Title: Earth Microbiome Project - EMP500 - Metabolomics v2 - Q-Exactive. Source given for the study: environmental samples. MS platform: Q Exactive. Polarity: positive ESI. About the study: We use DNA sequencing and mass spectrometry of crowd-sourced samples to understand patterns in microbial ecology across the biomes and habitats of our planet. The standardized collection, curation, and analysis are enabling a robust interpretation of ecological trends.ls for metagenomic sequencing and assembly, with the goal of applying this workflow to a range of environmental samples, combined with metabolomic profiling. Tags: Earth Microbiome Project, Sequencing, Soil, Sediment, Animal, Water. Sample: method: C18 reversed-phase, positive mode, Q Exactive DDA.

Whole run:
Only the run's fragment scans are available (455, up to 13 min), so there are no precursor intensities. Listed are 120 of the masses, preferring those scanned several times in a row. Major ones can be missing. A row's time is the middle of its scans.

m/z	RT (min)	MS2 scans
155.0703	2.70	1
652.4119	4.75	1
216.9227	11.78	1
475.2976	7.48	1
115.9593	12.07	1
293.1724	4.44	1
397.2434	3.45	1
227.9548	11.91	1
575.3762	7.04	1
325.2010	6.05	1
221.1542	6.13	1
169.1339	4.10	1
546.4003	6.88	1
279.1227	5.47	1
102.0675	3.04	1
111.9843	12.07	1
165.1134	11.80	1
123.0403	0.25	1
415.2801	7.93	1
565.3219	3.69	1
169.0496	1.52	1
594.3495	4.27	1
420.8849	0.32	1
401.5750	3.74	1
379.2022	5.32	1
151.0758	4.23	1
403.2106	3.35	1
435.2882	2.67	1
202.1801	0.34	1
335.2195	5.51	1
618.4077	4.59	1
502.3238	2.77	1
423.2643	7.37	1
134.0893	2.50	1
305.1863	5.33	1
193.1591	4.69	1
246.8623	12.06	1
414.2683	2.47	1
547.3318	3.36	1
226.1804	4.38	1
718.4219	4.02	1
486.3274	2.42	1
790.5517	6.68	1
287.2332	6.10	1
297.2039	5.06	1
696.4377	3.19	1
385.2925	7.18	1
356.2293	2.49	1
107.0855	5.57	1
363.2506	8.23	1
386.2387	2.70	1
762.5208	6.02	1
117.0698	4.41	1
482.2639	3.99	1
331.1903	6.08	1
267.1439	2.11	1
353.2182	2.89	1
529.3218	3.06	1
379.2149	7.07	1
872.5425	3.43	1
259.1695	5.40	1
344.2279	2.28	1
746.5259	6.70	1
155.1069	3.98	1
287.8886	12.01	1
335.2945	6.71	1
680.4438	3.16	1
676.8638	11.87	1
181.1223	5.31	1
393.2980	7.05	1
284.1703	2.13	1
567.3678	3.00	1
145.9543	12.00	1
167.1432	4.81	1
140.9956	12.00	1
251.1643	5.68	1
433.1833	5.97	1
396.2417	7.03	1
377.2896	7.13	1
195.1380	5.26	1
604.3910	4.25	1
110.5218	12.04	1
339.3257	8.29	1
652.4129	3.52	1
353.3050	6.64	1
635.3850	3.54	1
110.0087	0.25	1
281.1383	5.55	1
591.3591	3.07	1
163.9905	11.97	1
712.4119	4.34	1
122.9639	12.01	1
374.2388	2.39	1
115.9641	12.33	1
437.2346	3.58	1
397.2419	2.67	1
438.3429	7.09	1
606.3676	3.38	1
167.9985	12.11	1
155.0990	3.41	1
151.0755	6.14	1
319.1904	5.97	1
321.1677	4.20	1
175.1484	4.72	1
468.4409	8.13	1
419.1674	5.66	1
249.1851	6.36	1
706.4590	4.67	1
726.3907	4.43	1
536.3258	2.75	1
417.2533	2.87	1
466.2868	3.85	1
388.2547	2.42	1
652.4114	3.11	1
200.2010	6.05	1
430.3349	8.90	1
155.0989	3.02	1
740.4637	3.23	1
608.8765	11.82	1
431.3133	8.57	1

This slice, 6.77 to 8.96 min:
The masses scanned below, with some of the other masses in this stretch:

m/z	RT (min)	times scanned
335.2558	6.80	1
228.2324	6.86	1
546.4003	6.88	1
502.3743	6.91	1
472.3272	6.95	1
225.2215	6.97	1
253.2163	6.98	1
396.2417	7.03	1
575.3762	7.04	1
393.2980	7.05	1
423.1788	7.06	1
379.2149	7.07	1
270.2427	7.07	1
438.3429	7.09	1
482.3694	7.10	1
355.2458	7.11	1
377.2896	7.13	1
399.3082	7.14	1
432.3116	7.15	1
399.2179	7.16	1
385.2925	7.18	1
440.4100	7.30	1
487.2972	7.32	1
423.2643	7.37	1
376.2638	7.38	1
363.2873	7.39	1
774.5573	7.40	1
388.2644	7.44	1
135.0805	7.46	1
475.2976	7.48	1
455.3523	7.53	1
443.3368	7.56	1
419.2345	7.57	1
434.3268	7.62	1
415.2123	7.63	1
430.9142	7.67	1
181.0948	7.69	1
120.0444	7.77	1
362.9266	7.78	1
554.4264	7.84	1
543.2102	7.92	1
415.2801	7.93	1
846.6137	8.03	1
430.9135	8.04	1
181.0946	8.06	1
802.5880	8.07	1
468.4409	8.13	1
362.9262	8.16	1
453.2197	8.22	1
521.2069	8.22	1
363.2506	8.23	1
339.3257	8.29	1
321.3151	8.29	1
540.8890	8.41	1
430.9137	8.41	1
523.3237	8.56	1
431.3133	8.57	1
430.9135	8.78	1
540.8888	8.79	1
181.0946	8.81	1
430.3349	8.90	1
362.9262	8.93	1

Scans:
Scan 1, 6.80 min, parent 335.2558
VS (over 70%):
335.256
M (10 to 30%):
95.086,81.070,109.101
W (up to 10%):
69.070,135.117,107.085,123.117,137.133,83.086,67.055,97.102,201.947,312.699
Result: Ion formula probably C19H36NaO3+. Estimated probability 0.64.
Assigned peaks:
  67.055 C5H7+
  69.070 C5H9+
  81.070 C6H9+
  83.086 C6H11+
  95.086 C7H11+
  97.102 C7H13+
  107.085 C8H11+
  109.101 C8H13+
  123.117 C9H15+
  135.117 C10H15+
  137.133 C10H17+
  335.256 C19H36NaO3+ precursor

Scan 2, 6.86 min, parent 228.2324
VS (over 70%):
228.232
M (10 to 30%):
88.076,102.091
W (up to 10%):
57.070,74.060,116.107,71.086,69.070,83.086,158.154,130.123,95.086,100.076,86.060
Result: [M+H]+ of C14H29NO: Tetradecanamide, CCCCCCCCCCCCCC(N)=O, or an isomer much like it. Estimated probability 0.92. Likely class: Fatty Acyls.
Assigned peaks:
  57.070 C4H9+
  69.070 C5H9+
  71.086 C5H11+
  74.060 C3H8NO+
  83.086 C6H11+
  86.060 C4H8NO+
  88.076 C4H10NO+
  95.086 C7H11+
  100.076 C5H10NO+
  102.091 C5H12NO+
  116.107 C6H14NO+
  130.123 C7H16NO+ (loss of C7H14)
  158.154 C9H20NO+ (loss of C5H10)
  228.232 C14H30NO+ precursor

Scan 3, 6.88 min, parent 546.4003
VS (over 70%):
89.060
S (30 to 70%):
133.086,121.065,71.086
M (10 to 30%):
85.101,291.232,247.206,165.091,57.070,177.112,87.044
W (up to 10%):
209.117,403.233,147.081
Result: Likely formula C29H52O8 ([M+NH4]+, ion C29H56NO8+). Estimated probability 0.98. Likely class: Phenol ethers.
Chance of each structure for C29H52O8 [M+NH4]+:
  CCCCCCCCCc1ccc(OCCOCCOCCOCCOCCOCCOCCO)cc1 0.49
  CCCCCCC(C)(C)c1ccc(OCCOCCOCCOCCOCCOCCOCCO)cc1 0.06
  CCC(C)CCC(CC)c1ccc(OCCOCCOCCOCCOCCOCCOCCO)cc1 0.05
  CC(C)CCCCCCc1ccc(OCCOCCOCCOCCOCCOCCOCCO)cc1 0.03
  something else 0.37
Assigned peaks:
  57.070 C4H9+
  71.086 C5H11+
  85.101 C6H13+
  87.044 C4H7O2+
  121.065 C8H9O+
  147.081 C10H11O+
  165.091 C10H13O2+
  209.117 C12H17O3+
  247.206 C17H27O+
  291.232 C19H31O2+
  403.233 C20H35O8+

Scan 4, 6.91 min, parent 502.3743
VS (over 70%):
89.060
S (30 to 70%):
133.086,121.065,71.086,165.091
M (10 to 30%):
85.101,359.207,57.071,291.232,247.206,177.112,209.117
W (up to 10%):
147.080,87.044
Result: Likely formula C27H48O7 ([M+NH4]+, ion C27H52NO7+). Estimated probability 0.96.
Chance of each structure for C27H48O7 [M+NH4]+:
  CCCCCCC(C)(C)c1ccc(OCCOCCOCCOCCOCCOCCO)cc1 0.21
  CCCCCCCCCc1ccc(OCCOCCOCCOCCOCCOCCO)cc1 0.14
  something else 0.65
Assigned peaks:
  57.071 C4H9+
  71.086 C5H11+
  85.101 C6H13+
  87.044 C4H7O2+
  121.065 C8H9O+
  147.080 C10H11O+
  165.091 C10H13O2+
  209.117 C12H17O3+
  247.206 C17H27O+
  359.207 C18H31O7+

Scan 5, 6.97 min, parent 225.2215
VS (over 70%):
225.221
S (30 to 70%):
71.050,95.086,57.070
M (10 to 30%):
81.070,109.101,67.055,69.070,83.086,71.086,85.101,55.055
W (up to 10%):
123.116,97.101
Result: The ion is C15H29O+. Estimated probability 1.00.
Assigned peaks:
  55.055 C4H7+
  57.070 C4H9+
  67.055 C5H7+
  69.070 C5H9+
  71.050 C4H7O+
  71.086 C5H11+
  81.070 C6H9+
  83.086 C6H11+
  85.101 C6H13+
  95.086 C7H11+
  97.101 C7H13+
  109.101 C8H13+
  123.116 C9H15+
  225.221 C15H29O+ precursor

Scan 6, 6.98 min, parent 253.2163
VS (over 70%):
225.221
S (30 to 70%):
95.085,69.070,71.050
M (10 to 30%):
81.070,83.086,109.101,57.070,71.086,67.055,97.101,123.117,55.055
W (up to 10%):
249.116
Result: The ion is C16H29O2+. Estimated probability 1.00.
Assigned peaks:
  55.055 C4H7+
  57.070 C4H9+
  67.055 C5H7+
  69.070 C5H9+
  71.050 C4H7O+
  71.086 C5H11+
  81.070 C6H9+
  83.086 C6H11+
  95.085 C7H11+
  97.101 C7H13+
  109.101 C8H13+
  123.117 C9H15+
  225.221 C15H29O+ (loss of CO)

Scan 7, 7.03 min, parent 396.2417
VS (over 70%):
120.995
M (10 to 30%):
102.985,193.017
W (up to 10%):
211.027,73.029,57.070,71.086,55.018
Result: Likely formula C18H34O6S ([M+NH4]+, ion C18H38NO6S+). Estimated probability 0.96.
Chance of each structure for C18H34O6S [M+NH4]+:
  CCCCCCCCCCCCOC(=O)CCS(=O)(=O)CCC(=O)O (in silico) 0.17
  something else 0.83
Assigned peaks:
  57.070 C4H9+
  71.086 C5H11+
  73.029 C3H5O2+
  102.985 C3H3O2S+
  120.995 C3H5O3S+
  193.017 C6H9O5S+
  211.027 C6H11O6S+

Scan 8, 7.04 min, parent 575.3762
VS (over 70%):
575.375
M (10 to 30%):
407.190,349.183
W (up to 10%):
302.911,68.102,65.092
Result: Likely formula C28H56O10 ([M+Na]+, ion C28H56NaO10+). Another ion of the same compound would help confirm this. Estimated probability 0.78.
Assigned peaks:
  349.183 C14H30NaO8+
  407.190 C16H32NaO10+
  575.375 C28H56NaO10+ precursor

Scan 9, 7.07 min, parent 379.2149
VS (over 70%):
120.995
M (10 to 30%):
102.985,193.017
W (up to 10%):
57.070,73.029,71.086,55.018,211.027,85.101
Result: Comes out with scan 7, and together they fit one molecule, C18H34O6S, as [M+NH4]+ there and [M+H]+ here. That would make the ion C18H35O6S+.
Chance of each structure for C18H34O6S [M+H]+:
  CCCCCCCCCCCCOC(=O)CCS(=O)(=O)CCC(=O)O (in silico) 0.22
  something else 0.78
Assigned peaks:
  55.018 C3H3O+
  57.070 C4H9+
  71.086 C5H11+
  73.029 C3H5O2+
  102.985 C3H3O2S+
  120.995 C3H5O3S+
  193.017 C6H9O5S+
  211.027 C6H11O6S+

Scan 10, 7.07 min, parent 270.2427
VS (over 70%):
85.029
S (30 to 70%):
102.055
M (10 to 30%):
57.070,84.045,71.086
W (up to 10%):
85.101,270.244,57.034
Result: Likely formula C16H31NO2 ([M+H]+, ion C16H32NO2+). Estimated probability 0.91.
Assigned peaks:
  57.070 C4H9+
  71.086 C5H11+
  84.045 C4H6NO+
  85.029 C4H5O2+
  85.101 C6H13+
  102.055 C4H8NO2+
  270.244 C16H32NO2+ precursor

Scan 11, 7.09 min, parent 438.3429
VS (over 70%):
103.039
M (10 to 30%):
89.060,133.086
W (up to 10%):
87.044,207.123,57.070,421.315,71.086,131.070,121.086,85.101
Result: Likely formula C22H44O7 ([M+NH4]+, ion C22H48NO7+). Estimated probability 0.96.
Chance of each structure for C22H44O7 [M+NH4]+:
  3,6,9,12,15-Pentaoxaheptacosanoicacid, CCCCCCCCCCCCOCCOCCOCCOCCOCC(=O)O 0.49
  something else 0.51
Assigned peaks:
  57.070 C4H9+
  71.086 C5H11+
  85.101 C6H13+
  87.044 C4H7O2+
  89.060 C4H9O2+
  103.039 C4H7O3+
  121.086 C5H13O3+
  131.070 C6H11O3+
  207.123 C9H19O5+
  421.315 C22H45O7+ (loss of NH3)

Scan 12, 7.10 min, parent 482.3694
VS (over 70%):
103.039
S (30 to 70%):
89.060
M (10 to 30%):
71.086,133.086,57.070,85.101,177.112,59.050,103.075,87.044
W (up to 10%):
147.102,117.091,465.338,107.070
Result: Likely formula C24H48O8 ([M+NH4]+, ion C24H52NO8+). Estimated probability 0.97.
Chance of each structure for C24H48O8 [M+NH4]+:
  3,6,9,12,15,18-Hexaoxatriacontanoic acid, CCCCCCCCCCCCOCCOCCOCCOCCOCCOCC(=O)O 0.24
  CCCCCCCCOCCOCCOCCOCCOCCOCC(=O)OC(C)(C)C 0.07
  something else 0.69
Assigned peaks:
  57.070 C4H9+
  59.050 C3H7O+
  71.086 C5H11+
  85.101 C6H13+
  87.044 C4H7O2+
  89.060 C4H9O2+
  103.039 C4H7O3+
  103.075 C5H11O2+
  107.070 C4H11O3+
  117.091 C6H13O2+
  147.102 C7H15O3+
  177.112 C8H17O4+

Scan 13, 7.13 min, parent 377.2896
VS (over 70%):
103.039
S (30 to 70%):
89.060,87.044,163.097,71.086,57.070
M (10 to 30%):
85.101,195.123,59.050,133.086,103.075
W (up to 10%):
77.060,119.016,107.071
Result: Likely formula C20H40O6 ([M+H]+, ion C20H41O6+). Estimated probability 0.96.
Chance of each structure for C20H40O6 [M+H]+:
  2-[2-[2-(2-dodecoxyethoxy)ethoxy]ethoxy]acetic acid, CCCCCCCCCCCCOCCOCCOCCOCC(=O)O 0.23
  something else 0.77
Assigned peaks:
  57.070 C4H9+
  59.050 C3H7O+
  71.086 C5H11+
  77.060 C3H9O2+
  85.101 C6H13+
  87.044 C4H7O2+
  89.060 C4H9O2+
  103.039 C4H7O3+
  103.075 C5H11O2+
  107.071 C4H11O3+
  163.097 C7H15O4+
  195.123 C8H19O5+

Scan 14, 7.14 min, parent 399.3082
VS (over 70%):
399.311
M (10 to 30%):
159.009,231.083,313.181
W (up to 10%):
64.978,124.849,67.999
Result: The ion is C21H44NaO5+. Another ion of the same compound would help confirm this.

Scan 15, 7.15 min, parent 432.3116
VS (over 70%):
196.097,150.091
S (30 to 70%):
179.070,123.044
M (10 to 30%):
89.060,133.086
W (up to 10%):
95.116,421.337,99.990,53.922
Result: Likely formula C26H41NO4 ([M+H]+, ion C26H42NO4+). Estimated probability 0.96. Likely class: Carboxylic acids and derivatives.
Chance of each structure for C26H41NO4 [M+H]+:
  CCCCCCCCC=CCCCCCC(=O)NC(Cc1ccc(OC)cc1)C(=O)O (in silico) 0.15
  something else 0.85
Assigned peaks:
  123.044 C7H7O2+
  150.091 C9H12NO+
  179.070 C10H11O3+
  196.097 C10H14NO3+

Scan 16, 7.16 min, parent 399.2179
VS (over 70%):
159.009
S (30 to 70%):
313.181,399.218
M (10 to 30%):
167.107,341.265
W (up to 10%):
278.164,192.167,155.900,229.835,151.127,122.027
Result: Ion formula probably C19H36NaO5S+. A better scan would help confirm this. Estimated probability 0.69.
Assigned peaks:
  167.107 C10H15O2+
  313.181 C15H30NaO3S+ (loss of C4H6O2)
  399.218 C19H36NaO5S+ precursor

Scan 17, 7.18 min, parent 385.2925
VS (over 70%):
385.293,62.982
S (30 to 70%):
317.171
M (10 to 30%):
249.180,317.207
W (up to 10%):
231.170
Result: The ion is C20H42NaO5+. Another ion of the same compound would help confirm this. Much of the strong signal is not assigned to this ion.

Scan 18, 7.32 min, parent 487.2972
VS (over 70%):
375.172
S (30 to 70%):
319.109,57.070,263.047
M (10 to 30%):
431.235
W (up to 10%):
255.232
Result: Tentatively CC(C)(C)c1cc2c(c(C(C)(C)C)c1)OP(=O)(O)Oc1c(cc(C(C)(C)C)cc1C(C)(C)C)C2 (C29H43O4P, [M+H]+). Estimated probability 0.53.
Chance of each structure for C29H43O4P [M+H]+:
  CC(C)(C)c1cc2c(c(C(C)(C)C)c1)OP(=O)(O)Oc1c(cc(C(C)(C)C)cc1C(C)(C)C)C2 0.53
  CC(C)(C)c1ccc2c(C(C)(C)C)c1Cc1c(C(C)(C)C)ccc(c1C(C)(C)C)OP(=O)(O)O2 0.04
  COP1(=O)Oc2c(cc(C(C)(C)C)cc2C(C)(C)C)-c2cc(C(C)(C)C)cc(C(C)(C)C)c2O1 0.04
  CC(C)(C)c1cc2c(c(C(C)(C)C)c1)Cc1c(cc(C(C)(C)C)cc1C(C)(C)C)OP(=O)(O)O2 0.04
  something else 0.35
Assigned peaks:
  57.070 C4H9+
  263.047 C13H12O4P+
  319.109 C17H20O4P+
  375.172 C21H28O4P+
  431.235 C25H36O4P+ (loss of C4H8)

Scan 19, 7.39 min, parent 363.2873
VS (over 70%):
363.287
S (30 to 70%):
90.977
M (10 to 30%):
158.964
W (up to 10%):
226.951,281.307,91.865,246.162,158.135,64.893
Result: The ion is C21H40NaO3+. Another ion of the same compound would help confirm this.

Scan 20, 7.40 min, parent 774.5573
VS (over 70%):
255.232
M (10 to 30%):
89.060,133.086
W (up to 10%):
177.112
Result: Likely CCCCCCCCCCCCCC(=O)OCCOCCOCCOCCOCCOCCOCCOCCOCCOCCOCCOCCO or a close isomer (C38H76O14, [M+NH4]+). Estimated probability 0.70.
Assigned peaks:
  89.060 C4H9O2+
  177.112 C8H17O4+
  255.232 C16H31O2+

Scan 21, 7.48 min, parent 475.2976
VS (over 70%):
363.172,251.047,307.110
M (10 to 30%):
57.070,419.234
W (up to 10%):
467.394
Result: Tentatively bis(2,4-ditert-butylphenyl) hydrogen phosphate, CC(C)(C)c1ccc(OP(=O)(O)Oc2ccc(C(C)(C)C)cc2C(C)(C)C)c(C(C)(C)C)c1 (C28H43O4P, [M+H]+). Estimated probability 0.58. Likely class: Organic phosphoric acids and derivatives.
Chance of each structure for C28H43O4P [M+H]+:
  bis(2,4-ditert-butylphenyl) hydrogen phosphate, CC(C)(C)c1ccc(OP(=O)(O)Oc2ccc(C(C)(C)C)cc2C(C)(C)C)c(C(C)(C)C)c1 0.58
  something else 0.42
Assigned peaks:
  57.070 C4H9+
  251.047 C12H12O4P+
  307.110 C16H20O4P+
  363.172 C20H28O4P+
  419.234 C24H36O4P+ (loss of C4H8)

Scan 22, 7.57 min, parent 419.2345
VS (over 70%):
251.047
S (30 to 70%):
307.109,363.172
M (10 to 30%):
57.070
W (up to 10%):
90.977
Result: Tentatively CC(C)(C)c1ccc(OP(=O)(O)Oc2ccccc2C(C)(C)C)c(C(C)(C)C)c1 or a related isomer (C24H35O4P, [M+H]+). Estimated probability 0.51.
Chance of each structure for C24H35O4P [M+H]+:
  CC(C)(C)c1ccc(OP(=O)(O)Oc2ccccc2C(C)(C)C)c(C(C)(C)C)c1 0.22
  CC(C)(C)c1ccc(OP(=O)(O)Oc2ccc(C(C)(C)C)cc2C(C)(C)C)cc1 (in silico) 0.05
  something else 0.73
Assigned peaks:
  57.070 C4H9+
  251.047 C12H12O4P+
  307.109 C16H20O4P+
  363.172 C20H28O4P+ (loss of C4H8)

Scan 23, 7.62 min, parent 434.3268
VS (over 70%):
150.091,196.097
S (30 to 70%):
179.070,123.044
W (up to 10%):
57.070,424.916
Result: The ion is C26H44NO4+. Estimated probability 1.00.
Assigned peaks:
  123.044 C7H7O2+
  150.091 C9H12NO+
  179.070 C10H11O3+
  196.097 C10H14NO3+

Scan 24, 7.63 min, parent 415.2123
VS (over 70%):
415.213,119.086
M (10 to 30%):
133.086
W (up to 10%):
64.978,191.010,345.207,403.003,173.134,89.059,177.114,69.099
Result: Tentatively Schizandrin, COc1cc2c(c(OC)c1OC)-c1c(cc(OC)c(OC)c1OC)CC(C)(O)C(C)C2 (C24H32O7, [M+H-H2O]+). Estimated probability 0.53.
Chance of each structure:
  Schizandrin, COc1cc2c(c(OC)c1OC)-c1c(cc(OC)c(OC)c1OC)CC(C)(O)C(C)C2 as [M+H-H2O]+ 0.53
  Dimethyldibenzylidene sorbitol, Cc1ccc(C2OC3COC(c4ccc(C)c(C)c4)OC3C(C(O)CO)O2)cc1C as [M+H]+ 0.05
  something else 0.42
Assigned peaks:
  119.086 C9H11+
  173.134 C13H17+
  345.207 C21H29O4+ (loss of C3H2O2)
  415.213 C24H31O6+ precursor

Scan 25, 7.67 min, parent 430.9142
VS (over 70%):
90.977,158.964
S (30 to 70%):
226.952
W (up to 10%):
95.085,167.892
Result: Likely salt cluster ion. Estimated probability 0.84.

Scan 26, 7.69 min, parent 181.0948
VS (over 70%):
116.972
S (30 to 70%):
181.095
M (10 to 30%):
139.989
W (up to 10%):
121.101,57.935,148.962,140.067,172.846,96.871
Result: Ion formula probably C7H14N2NaO2+. The call may need more than this one scan. Much of the strong signal is not assigned to this ion.

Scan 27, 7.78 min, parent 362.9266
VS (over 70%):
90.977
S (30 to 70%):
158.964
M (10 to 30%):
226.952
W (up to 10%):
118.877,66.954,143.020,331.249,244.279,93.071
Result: Likely salt cluster ion. Estimated probability 0.94.

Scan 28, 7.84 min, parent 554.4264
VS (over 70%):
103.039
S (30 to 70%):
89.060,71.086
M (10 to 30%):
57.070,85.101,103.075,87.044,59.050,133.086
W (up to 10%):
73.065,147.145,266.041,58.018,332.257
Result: Likely formula C28H56O9 ([M+NH4]+, ion C28H60NO9+). Estimated probability 0.99. Likely class: Carboxylic acids and derivatives.
Chance of each structure for C28H56O9 [M+NH4]+:
  CCCCCCCCCCCCCCOCCOCCOCCOCCOCCOCCOCC(=O)O 0.24
  CCCCCCCCCCOCCOCCOCCOCCOCCOCCOCC(=O)OC(C)(C)C 0.03
  CCCCCCCCCCCCOCCOCCOCCOCCOCCOCCOCC(=O)OCC (in silico) 0.03
  something else 0.70
Assigned peaks:
  57.070 C4H9+
  59.050 C3H7O+
  71.086 C5H11+
  73.065 C4H9O+
  85.101 C6H13+
  87.044 C4H7O2+
  89.060 C4H9O2+
  103.039 C4H7O3+
  103.075 C5H11O2+

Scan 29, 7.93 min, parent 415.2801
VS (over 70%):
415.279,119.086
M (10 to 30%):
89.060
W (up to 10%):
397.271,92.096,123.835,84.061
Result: Ranked ion formulas (unconfirmed): C21H39N2O6+ 0.82; C24H40NaO4+ 0.17. If right, neutral C21H38N2O6, [M+H]+. Assuming C21H39N2O6+: peaks explained: 397.271 C21H37N2O5+, 119.086 C9H11+.

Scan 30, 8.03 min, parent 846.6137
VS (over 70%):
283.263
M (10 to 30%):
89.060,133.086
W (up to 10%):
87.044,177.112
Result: Likely CCCCCCCCCCCCCCCC(=O)OCCOCCOCCOCCOCCOCCOCCOCCOCCOCCOCCOCCOCCO or a close isomer (C42H84O15, [M+NH4]+). Estimated probability 0.73.
Assigned peaks:
  89.060 C4H9O2+
  283.263 C18H35O2+

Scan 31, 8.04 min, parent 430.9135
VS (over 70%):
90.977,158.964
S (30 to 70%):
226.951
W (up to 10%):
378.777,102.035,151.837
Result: Likely salt cluster ion. Estimated probability 0.84.

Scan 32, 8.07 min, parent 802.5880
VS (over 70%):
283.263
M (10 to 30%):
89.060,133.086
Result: Likely CCCCCCCCCCCCCCCC(=O)OCCOCCOCCOCCOCCOCCOCCOCCOCCOCCOCCOCCO or a close isomer (C40H80O14, [M+NH4]+). Estimated probability 0.72.
Assigned peaks:
  89.060 C4H9O2+
  283.263 C18H35O2+

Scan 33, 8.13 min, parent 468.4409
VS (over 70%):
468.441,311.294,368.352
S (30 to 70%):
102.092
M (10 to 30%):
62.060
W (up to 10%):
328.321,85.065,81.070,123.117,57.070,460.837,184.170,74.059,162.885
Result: Likely CCCCCCCCCCCCCCCCCC(=O)OCCN1C(C)(C)CC(O)CC1(C)C or a close isomer (C29H57NO3, [M+H]+). Estimated probability 0.71.
Assigned peaks:
  57.070 C4H9+
  62.060 C2H8NO+
  81.070 C6H9+
  85.065 C5H9O+
  102.092 C5H12NO+
  123.117 C9H15+
  184.170 C11H22NO+
  311.294 C20H39O2+
  328.321 C20H42NO2+
  368.352 C23H46NO2+
  468.441 C29H58NO3+ precursor

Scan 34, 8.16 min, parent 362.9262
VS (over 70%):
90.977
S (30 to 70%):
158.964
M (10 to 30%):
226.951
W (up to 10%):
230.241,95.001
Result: Likely salt cluster ion. Estimated probability 0.94.

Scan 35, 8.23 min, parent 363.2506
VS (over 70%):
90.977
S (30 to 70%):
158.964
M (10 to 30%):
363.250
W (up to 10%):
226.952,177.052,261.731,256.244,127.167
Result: The ion is C20H36NaO4+. Much of the strong signal is not assigned to this ion.

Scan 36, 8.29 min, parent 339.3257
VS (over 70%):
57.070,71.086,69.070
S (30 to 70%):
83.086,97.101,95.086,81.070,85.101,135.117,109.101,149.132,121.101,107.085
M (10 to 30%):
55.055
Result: Likely formula C22H44O3 ([M+H-H2O]+, ion C22H43O2+). Estimated probability 0.83. Likely class: Fatty Acyls.
Assigned peaks:
  55.055 C4H7+
  57.070 C4H9+
  69.070 C5H9+
  71.086 C5H11+
  81.070 C6H9+
  83.086 C6H11+
  85.101 C6H13+
  95.086 C7H11+
  97.101 C7H13+
  107.085 C8H11+
  109.101 C8H13+
  121.101 C9H13+
  135.117 C10H15+
  149.132 C11H17+

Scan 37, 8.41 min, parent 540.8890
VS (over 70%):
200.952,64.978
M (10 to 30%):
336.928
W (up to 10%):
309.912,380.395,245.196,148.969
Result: Likely inorganic or metal-containing ion. Estimated probability 0.80.

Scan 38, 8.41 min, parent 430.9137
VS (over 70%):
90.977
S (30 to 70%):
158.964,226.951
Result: Likely salt cluster ion. Estimated probability 0.84.

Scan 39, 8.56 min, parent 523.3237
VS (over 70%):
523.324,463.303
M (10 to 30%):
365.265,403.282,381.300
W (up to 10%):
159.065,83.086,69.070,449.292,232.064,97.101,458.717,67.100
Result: Tentatively 2,3-diacetyloxypropyl 12-acetyloxyoctadecanoate, CCCCCCC(CCCCCCCCCCC(=O)OCC(COC(C)=O)OC(C)=O)OC(C)=O or a related isomer (C27H48O8, [M+Na]+). Estimated probability 0.51.
Chance of each structure for C27H48O8 [M+Na]+:
  2,3-diacetyloxypropyl 12-acetyloxyoctadecanoate, CCCCCCC(CCCCCCCCCCC(=O)OCC(COC(C)=O)OC(C)=O)OC(C)=O 0.37
  1,3-diacetyloxypropan-2-yl 12-acetyloxyoctadecanoate, CCCCCCC(CCCCCCCCCCC(=O)OC(COC(C)=O)COC(C)=O)OC(C)=O 0.07
  CCCCCCCC(CCCCCCCCCC(=O)OCC(COC(C)=O)OC(C)=O)OC(C)=O 0.06
  2,3-diacetyloxypropyl 3-acetyloxyoctadecanoate, CCCCCCCCCCCCCCCC(CC(=O)OCC(COC(C)=O)OC(C)=O)OC(C)=O 0.03
  something else 0.47
Assigned peaks:
  69.070 C5H9+
  83.086 C6H11+
  97.101 C7H13+
  159.065 C7H11O4+
  365.265 C20H38NaO4+
  403.282 C23H40NaO4+
  449.292 C26H41O6+
  463.303 C25H44NaO6+ (loss of C2H4O2)
  523.324 C27H48NaO8+ precursor

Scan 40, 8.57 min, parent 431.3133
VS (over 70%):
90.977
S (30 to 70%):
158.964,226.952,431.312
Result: The ion is C25H44NaO4+. Another ion of the same compound would help confirm this. Much of the strong signal is not assigned to this ion.

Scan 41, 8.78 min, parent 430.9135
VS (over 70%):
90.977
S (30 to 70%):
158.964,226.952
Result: Likely salt cluster ion. Estimated probability 0.84.

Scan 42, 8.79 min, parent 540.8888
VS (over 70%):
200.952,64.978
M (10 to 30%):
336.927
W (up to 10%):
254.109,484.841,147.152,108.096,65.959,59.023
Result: Likely inorganic or metal-containing ion. Estimated probability 0.80.

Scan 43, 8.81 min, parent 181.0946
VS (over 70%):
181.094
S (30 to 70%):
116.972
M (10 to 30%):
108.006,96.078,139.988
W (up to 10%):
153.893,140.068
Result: Ion formula probably C7H14N2NaO2+.

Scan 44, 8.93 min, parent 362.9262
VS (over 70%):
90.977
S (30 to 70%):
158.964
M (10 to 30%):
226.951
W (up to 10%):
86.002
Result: Likely salt cluster ion. Estimated probability 0.94.

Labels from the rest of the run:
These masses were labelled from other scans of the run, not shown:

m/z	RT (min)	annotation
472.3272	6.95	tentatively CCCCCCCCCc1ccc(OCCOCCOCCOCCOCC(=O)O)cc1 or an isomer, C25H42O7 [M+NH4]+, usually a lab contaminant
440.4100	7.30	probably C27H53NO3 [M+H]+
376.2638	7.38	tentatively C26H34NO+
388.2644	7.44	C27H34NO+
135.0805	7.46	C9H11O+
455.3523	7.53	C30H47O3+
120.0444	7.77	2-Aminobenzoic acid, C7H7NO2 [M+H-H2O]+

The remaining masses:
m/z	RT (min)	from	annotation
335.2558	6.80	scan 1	tentatively C19H36NaO3+
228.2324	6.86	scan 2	Tetradecanamide or an isomer, C14H29NO [M+H]+, usually a lab contaminant
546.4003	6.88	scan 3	probably C29H52O8 [M+NH4]+
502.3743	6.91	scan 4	probably C27H48O7 [M+NH4]+
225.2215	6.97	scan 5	C15H29O+
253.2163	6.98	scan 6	C16H29O2+
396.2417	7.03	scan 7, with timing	probably [M+NH4]+ of the molecule that gives 379.2149 (C18H34O6S)
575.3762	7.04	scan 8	probably C28H56O10 [M+Na]+
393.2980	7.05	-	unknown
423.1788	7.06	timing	probably [M+2Na-H]+ of the molecule that gives 379.2149 (C18H34O6S)
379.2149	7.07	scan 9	probably C18H34O6S [M+H]+
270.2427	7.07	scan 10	probably C16H31NO2 [M+H]+
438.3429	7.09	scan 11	probably C22H44O7 [M+NH4]+
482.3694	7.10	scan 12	probably C24H48O8 [M+NH4]+
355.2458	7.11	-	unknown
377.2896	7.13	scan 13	probably C20H40O6 [M+H]+
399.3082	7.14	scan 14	probably C21H44NaO5+
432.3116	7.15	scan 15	probably C26H41NO4 [M+H]+
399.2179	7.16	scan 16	tentatively C19H36NaO5S+
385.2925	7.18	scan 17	probably C20H42NaO5+ (the spectrum may be mixed)
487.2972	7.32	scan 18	tentatively CC(C)(C)c1cc2c(c(C(C)(C)C)c1)OP(=O)(O)Oc1c(cc(C(C)(C)C)cc1C(C)(C)C)C2, C29H43O4P [M+H]+, usually a lab contaminant
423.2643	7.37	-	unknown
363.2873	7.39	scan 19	probably C21H40NaO3+
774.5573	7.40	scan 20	likely CCCCCCCCCCCCCC(=O)OCCOCCOCCOCCOCCOCCOCCOCCOCCOCCOCCOCCO or an isomer, C38H76O14 [M+NH4]+, usually a lab contaminant
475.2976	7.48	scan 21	tentatively bis(2,4-ditert-butylphenyl) hydrogen phosphate, C28H43O4P [M+H]+, usually a lab contaminant
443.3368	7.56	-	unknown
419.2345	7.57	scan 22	tentatively CC(C)(C)c1ccc(OP(=O)(O)Oc2ccccc2C(C)(C)C)c(C(C)(C)C)c1 or an isomer, C24H35O4P [M+H]+, usually a lab contaminant
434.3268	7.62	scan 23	C26H44NO4+
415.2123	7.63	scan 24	tentatively Schizandrin, C24H32O7 [M+H-H2O]+
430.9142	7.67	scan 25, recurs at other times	probably a salt cluster ion (perhaps background, or a peak's tail)
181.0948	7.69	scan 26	tentatively C7H14N2NaO2+ (the spectrum may be mixed)
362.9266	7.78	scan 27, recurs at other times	probably a salt cluster ion (perhaps background, or a peak's tail)
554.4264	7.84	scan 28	probably C28H56O9 [M+NH4]+
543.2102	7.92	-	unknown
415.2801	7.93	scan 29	unknown
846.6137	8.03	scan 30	likely CCCCCCCCCCCCCCCC(=O)OCCOCCOCCOCCOCCOCCOCCOCCOCCOCCOCCOCCOCCO or an isomer, C42H84O15 [M+NH4]+, usually a lab contaminant
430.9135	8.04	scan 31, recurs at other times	probably a salt cluster ion (perhaps background, or a peak's tail)
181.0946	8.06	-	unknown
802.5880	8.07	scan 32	likely CCCCCCCCCCCCCCCC(=O)OCCOCCOCCOCCOCCOCCOCCOCCOCCOCCOCCOCCO or an isomer, C40H80O14 [M+NH4]+, usually a lab contaminant
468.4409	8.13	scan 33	likely CCCCCCCCCCCCCCCCCC(=O)OCCN1C(C)(C)CC(O)CC1(C)C or an isomer, C29H57NO3 [M+H]+, usually a lab contaminant
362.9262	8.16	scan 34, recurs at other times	probably a salt cluster ion (perhaps background, or a peak's tail)
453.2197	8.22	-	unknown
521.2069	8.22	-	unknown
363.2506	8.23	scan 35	probably C20H36NaO4+ (the spectrum may be mixed)
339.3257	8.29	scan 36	probably C22H44O3 [M+H-H2O]+
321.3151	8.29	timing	probably [M+H-2H2O]+ of the molecule that gives 339.3257 (C22H44O3)
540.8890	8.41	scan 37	probably an inorganic or metal-containing ion
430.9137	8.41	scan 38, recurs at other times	probably a salt cluster ion (perhaps background, or a peak's tail)
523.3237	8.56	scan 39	tentatively 2,3-diacetyloxypropyl 12-acetyloxyoctadecanoate or an isomer, C27H48O8 [M+Na]+
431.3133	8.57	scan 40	probably C25H44NaO4+ (the spectrum may be mixed)
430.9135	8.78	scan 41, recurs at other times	probably a salt cluster ion (perhaps background, or a peak's tail)
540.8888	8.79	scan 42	probably an inorganic or metal-containing ion
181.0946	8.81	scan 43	tentatively C7H14N2NaO2+
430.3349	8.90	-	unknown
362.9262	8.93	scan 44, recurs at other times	probably a salt cluster ion (perhaps background, or a peak's tail)

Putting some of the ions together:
- At 7.07 min, 3 masses probably come from one molecule, C18H34O6S: 379.2149 [M+H]+, 396.2417 [M+NH4]+ and 423.1788 [M+2Na-H]+.
- At 8.29 min, 2 masses probably come from one molecule, C22H44O3: 339.3257 [M+H-H2O]+ and 321.3151 [M+H-2H2O]+.